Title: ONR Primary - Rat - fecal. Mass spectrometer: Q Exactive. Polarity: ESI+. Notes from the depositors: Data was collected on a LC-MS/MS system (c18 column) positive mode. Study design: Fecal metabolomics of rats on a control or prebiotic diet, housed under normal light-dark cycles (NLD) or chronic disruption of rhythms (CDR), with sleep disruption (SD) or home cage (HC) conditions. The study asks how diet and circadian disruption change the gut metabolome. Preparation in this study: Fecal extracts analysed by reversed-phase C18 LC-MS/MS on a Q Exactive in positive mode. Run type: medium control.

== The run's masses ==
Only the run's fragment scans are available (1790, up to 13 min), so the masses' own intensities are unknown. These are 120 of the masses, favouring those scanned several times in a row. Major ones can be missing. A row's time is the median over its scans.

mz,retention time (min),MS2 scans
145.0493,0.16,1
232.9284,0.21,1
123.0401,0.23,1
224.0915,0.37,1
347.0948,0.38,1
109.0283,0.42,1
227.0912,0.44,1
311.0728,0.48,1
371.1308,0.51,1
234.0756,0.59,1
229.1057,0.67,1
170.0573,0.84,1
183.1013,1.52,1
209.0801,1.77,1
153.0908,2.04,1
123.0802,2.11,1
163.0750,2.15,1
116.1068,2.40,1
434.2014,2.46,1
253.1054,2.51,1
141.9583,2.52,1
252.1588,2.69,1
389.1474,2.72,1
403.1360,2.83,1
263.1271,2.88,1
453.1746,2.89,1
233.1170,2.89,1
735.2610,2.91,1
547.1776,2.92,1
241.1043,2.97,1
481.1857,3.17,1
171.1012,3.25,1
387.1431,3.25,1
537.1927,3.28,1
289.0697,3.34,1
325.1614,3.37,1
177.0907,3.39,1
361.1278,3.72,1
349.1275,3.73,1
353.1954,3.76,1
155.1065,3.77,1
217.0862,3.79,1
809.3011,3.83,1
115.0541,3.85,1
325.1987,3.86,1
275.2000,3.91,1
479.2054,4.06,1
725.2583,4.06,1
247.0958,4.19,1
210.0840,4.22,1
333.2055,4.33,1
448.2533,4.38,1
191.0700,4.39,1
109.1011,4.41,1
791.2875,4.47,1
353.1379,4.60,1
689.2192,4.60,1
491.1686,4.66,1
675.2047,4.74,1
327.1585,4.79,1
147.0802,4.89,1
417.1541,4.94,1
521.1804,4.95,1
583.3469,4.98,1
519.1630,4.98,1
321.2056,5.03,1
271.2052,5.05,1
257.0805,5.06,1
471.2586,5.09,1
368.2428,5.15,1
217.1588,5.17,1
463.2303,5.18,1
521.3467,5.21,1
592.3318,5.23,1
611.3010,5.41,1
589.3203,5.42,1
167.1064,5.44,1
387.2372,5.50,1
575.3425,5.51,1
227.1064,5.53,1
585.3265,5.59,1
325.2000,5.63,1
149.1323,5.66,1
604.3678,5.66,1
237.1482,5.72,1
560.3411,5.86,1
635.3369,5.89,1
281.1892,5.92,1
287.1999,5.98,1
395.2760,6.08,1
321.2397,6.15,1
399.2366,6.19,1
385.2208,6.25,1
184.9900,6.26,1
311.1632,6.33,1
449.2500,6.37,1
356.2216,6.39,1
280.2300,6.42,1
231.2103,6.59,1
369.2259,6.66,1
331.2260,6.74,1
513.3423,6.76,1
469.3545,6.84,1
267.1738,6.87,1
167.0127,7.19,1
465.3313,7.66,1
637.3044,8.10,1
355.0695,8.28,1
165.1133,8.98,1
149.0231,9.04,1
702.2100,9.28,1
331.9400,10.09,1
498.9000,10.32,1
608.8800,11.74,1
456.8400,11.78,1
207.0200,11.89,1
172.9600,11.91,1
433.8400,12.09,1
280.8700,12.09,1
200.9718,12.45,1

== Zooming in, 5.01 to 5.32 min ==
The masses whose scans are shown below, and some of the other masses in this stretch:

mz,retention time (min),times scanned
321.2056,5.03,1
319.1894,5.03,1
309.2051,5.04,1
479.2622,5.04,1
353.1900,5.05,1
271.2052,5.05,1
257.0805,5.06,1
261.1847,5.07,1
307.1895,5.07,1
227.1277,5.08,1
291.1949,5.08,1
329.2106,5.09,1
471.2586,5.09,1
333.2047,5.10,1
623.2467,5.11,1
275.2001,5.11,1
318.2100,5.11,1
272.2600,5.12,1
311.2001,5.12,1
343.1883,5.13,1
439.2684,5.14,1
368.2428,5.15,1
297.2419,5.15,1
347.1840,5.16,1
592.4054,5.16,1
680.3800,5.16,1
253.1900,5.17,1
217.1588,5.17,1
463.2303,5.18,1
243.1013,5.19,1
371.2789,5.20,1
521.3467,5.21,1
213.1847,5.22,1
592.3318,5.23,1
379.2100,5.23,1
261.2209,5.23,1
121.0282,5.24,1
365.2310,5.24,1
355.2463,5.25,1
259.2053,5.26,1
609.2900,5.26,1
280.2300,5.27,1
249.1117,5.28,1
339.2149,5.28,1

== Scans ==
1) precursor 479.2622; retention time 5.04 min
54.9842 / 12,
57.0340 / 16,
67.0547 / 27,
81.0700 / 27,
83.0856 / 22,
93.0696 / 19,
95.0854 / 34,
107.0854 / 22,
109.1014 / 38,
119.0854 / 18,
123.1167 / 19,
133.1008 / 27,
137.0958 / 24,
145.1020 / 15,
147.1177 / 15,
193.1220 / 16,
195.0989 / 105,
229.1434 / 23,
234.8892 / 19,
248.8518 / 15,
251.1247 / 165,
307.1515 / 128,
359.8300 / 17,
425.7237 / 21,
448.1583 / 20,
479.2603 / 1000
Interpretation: Tentative composition C24H40NaO8+. This scan alone may not settle the call.

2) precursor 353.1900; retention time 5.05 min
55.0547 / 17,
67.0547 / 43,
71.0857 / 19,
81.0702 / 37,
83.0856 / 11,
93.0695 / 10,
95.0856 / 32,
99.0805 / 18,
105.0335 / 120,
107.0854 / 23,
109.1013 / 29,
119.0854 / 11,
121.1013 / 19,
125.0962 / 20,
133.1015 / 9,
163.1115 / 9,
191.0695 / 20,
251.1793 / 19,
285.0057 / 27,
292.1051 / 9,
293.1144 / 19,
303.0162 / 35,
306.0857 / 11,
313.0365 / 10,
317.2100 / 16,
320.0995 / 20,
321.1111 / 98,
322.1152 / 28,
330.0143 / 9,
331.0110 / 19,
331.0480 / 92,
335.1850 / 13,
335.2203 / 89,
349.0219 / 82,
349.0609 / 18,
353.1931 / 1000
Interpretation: Fragments with one fitting formula: 109.1013 C8H13+, 107.0854 C8H11+, 95.0856 C7H11+, 81.0702 C6H9+, 67.0547 C5H7+.

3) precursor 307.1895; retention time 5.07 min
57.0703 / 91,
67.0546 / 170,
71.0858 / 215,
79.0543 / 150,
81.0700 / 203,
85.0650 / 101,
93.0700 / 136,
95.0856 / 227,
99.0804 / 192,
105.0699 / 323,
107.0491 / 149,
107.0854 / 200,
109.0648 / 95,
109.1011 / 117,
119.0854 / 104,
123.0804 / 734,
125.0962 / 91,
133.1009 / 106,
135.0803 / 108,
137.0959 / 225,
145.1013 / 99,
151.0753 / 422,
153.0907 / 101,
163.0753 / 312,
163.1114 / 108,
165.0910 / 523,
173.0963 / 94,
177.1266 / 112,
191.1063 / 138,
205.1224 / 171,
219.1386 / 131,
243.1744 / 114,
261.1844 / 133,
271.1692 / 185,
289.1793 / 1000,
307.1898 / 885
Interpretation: The ion is C18H27O4+.

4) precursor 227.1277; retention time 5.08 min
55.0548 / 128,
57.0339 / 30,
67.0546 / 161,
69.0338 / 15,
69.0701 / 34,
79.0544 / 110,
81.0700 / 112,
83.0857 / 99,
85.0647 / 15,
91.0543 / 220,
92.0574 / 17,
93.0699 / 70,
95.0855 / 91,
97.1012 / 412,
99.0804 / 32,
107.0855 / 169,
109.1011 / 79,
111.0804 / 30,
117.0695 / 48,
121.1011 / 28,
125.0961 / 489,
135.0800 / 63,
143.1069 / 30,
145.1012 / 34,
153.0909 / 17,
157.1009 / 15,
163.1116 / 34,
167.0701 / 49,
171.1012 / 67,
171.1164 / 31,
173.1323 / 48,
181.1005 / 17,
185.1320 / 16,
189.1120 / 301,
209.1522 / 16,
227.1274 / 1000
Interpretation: The ion is C12H19O4+.

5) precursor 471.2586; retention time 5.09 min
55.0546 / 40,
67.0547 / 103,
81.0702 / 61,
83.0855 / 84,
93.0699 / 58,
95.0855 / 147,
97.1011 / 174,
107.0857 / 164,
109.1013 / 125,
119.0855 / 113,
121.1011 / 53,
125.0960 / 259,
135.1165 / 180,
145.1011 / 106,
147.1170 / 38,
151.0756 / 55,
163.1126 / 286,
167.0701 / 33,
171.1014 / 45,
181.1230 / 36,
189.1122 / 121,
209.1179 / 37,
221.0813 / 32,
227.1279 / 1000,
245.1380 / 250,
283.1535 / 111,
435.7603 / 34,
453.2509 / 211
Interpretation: Ion C24H39O9+, likely [M+H]+ of C24H38O9; structure open.

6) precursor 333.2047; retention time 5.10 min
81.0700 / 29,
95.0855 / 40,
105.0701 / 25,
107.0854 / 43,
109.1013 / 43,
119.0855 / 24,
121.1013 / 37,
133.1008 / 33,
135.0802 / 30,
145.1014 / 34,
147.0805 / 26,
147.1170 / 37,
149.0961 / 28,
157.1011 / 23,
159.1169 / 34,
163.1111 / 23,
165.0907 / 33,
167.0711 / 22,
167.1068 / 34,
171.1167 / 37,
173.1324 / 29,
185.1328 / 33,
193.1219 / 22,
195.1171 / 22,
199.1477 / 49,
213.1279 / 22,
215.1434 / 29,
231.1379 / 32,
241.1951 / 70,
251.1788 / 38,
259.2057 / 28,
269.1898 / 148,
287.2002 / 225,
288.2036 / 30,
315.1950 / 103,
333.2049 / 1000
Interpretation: Ion C20H29O4+, likely [M+H]+ of C20H28O4; structure open.

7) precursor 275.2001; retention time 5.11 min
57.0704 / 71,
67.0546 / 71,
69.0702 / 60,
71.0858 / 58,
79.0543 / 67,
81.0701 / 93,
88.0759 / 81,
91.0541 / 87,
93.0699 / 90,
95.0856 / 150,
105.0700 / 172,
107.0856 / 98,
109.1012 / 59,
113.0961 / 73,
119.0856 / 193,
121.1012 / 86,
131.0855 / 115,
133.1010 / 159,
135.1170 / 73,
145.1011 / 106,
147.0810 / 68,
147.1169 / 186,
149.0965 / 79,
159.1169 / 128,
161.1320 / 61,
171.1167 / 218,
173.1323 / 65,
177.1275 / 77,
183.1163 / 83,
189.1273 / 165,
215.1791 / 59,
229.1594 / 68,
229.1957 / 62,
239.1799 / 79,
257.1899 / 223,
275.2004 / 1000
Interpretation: The ion is C18H27O2+. Class: Fatty Acyls.

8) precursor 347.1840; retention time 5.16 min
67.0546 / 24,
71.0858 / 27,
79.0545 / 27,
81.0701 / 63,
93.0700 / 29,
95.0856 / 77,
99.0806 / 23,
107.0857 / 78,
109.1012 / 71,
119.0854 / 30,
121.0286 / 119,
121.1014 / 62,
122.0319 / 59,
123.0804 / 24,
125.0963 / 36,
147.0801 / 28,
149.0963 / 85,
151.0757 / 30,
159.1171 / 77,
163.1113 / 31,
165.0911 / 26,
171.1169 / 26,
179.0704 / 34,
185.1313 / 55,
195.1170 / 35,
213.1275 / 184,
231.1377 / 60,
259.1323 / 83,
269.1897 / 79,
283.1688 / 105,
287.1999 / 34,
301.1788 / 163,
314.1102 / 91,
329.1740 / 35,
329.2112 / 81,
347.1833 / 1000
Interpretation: The ion is C20H27O5+.

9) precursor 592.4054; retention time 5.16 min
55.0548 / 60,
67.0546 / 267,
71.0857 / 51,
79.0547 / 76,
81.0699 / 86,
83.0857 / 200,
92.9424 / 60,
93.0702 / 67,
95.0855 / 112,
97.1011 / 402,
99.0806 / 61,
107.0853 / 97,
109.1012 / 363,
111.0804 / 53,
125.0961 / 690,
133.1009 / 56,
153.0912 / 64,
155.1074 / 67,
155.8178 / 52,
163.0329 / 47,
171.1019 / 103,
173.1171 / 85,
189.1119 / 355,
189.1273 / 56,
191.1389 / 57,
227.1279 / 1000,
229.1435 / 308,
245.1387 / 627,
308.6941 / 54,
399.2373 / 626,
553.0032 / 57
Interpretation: Tentative composition C30H58NO10+. Another ion of the same compound would help confirm this.

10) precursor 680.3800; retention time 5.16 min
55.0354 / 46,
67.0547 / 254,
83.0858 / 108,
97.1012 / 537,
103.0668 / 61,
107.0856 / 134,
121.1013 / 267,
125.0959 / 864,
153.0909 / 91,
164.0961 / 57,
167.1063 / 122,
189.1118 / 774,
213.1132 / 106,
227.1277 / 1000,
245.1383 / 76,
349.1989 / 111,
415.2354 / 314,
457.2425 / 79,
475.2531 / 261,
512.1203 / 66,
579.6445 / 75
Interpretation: Fragments with one fitting formula: 125.0959 C8H13O+, 121.1013 C9H13+, 107.0856 C8H11+, 97.1012 C7H13+, 67.0547 C5H7+.

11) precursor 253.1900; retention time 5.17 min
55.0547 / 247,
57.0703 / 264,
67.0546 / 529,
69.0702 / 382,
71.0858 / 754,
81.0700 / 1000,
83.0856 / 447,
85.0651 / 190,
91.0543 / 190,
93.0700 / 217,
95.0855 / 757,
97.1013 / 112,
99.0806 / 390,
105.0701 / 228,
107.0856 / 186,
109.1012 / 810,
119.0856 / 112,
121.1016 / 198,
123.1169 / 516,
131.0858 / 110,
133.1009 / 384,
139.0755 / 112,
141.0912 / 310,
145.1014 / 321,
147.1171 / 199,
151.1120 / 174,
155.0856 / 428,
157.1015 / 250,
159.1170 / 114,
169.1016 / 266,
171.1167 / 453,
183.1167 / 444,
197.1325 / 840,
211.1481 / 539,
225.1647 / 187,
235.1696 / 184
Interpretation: Fragments with one fitting formula: 109.1012 C8H13+, 95.0855 C7H11+, 81.0700 C6H9+, 71.0858 C5H11+, 67.0546 C5H7+.

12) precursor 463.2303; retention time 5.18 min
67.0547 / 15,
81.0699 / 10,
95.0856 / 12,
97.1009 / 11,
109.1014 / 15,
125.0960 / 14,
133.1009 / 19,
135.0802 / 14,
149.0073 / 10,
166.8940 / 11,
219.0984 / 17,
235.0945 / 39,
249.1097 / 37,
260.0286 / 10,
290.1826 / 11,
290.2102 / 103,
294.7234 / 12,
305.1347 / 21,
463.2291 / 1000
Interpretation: Fragments with one fitting formula: 135.0802 C9H11O+, 133.1009 C10H13+, 125.0960 C8H13O+, 109.1014 C8H13+, 67.0547 C5H7+.

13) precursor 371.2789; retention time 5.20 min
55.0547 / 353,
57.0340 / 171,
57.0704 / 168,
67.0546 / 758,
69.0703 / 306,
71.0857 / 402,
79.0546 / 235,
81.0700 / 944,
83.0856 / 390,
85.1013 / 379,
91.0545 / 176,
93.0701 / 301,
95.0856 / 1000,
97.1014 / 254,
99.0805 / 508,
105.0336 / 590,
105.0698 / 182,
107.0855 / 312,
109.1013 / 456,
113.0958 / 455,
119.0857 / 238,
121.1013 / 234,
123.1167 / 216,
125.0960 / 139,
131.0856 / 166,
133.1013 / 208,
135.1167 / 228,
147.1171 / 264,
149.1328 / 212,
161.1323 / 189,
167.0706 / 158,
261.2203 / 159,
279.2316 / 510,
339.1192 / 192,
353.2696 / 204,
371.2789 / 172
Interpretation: Precursor loses H2O to 353.2696. Ion C21H39O5+, likely [M+H]+ of C21H38O5; structure open.

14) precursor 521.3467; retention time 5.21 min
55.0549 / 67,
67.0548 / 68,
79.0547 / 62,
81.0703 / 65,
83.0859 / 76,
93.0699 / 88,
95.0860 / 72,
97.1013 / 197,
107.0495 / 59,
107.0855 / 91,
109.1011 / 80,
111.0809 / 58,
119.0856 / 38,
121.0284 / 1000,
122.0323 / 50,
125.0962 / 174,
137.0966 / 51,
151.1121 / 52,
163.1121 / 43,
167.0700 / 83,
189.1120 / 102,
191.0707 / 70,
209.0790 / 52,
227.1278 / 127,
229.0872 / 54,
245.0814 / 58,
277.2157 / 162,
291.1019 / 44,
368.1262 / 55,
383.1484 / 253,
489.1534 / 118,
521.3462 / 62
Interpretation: Tentative composition C30H49O7+.

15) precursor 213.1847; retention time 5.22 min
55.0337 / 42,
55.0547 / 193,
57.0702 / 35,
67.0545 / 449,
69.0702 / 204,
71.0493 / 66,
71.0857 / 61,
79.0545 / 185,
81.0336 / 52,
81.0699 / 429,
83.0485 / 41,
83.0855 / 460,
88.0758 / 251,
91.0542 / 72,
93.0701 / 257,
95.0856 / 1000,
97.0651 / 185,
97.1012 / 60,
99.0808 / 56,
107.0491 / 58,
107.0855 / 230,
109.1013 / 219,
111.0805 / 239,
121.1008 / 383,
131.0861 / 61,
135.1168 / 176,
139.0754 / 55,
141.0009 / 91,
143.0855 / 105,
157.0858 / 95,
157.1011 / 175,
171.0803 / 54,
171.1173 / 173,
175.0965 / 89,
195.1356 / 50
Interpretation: Ion C13H25O2+, likely [M+H]+ of C13H24O2; structure open.

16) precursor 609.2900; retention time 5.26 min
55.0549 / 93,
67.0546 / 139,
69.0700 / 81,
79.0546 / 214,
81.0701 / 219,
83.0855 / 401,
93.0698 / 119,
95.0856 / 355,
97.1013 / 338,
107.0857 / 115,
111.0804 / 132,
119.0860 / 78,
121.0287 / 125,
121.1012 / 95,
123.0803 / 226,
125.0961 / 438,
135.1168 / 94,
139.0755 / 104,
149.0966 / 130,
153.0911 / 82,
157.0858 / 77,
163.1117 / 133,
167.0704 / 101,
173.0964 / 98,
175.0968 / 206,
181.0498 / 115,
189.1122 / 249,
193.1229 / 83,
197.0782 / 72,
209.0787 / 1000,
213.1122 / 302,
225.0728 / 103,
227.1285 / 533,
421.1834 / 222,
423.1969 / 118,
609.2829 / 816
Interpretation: Fragments with one fitting formula: 125.0961 C8H13O+, 123.0803 C8H11O+, 97.1013 C7H13+, 95.0856 C7H11+, 83.0855 C6H11+.

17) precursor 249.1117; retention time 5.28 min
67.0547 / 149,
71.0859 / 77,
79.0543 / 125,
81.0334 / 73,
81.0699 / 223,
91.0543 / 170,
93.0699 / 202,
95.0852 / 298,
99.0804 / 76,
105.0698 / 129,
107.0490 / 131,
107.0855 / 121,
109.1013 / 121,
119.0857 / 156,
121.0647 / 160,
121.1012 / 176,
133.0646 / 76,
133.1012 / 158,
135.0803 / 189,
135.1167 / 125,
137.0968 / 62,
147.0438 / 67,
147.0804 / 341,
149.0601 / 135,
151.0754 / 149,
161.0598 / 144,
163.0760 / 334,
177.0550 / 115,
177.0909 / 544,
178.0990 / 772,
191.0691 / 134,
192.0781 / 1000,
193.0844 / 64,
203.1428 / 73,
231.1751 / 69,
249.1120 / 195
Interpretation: The ion is C14H17O4+.

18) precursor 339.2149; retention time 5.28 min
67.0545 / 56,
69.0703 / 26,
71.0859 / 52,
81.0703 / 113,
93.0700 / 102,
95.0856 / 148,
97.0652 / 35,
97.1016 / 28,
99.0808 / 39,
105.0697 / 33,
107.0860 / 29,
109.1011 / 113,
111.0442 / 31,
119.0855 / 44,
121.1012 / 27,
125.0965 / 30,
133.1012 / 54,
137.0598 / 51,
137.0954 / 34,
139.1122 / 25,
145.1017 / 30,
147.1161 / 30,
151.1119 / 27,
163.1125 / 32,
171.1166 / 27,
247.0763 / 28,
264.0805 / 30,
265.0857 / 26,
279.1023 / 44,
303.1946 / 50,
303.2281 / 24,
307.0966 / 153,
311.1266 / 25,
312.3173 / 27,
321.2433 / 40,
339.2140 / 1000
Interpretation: Precursor loses 2 H2O to 303.1946. Fragments with one fitting formula: 109.1011 C8H13+, 95.0856 C7H11+, 93.0700 C7H9+, 81.0703 C6H9+, 67.0545 C5H7+.

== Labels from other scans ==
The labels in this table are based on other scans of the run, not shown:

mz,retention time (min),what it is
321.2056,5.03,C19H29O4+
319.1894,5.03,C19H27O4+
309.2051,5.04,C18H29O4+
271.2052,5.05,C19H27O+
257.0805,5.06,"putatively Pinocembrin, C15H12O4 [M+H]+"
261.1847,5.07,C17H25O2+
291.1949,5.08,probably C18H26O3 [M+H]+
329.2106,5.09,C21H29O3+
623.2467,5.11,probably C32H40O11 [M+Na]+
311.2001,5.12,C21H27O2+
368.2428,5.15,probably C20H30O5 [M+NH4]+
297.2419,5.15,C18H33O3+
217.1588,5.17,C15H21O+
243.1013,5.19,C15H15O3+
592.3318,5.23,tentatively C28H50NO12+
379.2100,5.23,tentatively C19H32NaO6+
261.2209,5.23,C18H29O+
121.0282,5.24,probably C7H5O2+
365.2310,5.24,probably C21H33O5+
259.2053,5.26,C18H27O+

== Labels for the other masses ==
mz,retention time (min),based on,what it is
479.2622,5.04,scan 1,tentatively C24H40NaO8+
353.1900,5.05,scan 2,unknown
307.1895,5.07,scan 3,C18H27O4+
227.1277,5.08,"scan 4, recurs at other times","C12H19O4+ (perhaps background, or a peak's tail)"
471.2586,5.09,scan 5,probably C24H38O9 [M+H]+
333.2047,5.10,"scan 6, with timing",probably [M+H-H2O]+ of the molecule that gives 368.2428 (C20H30O5)
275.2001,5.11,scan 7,C18H27O2+
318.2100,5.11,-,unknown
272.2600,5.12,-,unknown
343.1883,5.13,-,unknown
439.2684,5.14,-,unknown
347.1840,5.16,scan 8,C20H27O5+
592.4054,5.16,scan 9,tentatively C30H58NO10+
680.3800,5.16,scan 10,unknown
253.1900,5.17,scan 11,unknown
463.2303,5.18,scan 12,unknown
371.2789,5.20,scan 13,probably C21H38O5 [M+H]+
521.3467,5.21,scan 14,tentatively C30H49O7+
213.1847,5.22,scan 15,probably C13H24O2 [M+H]+
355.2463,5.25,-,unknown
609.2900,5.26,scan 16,unknown
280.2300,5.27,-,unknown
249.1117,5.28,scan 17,C14H17O4+
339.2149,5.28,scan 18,unknown

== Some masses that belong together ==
- At 5.15 min, 2 masses probably come from one molecule, C20H30O5: 368.2428 [M+NH4]+ and 333.2047 [M+H-H2O]+.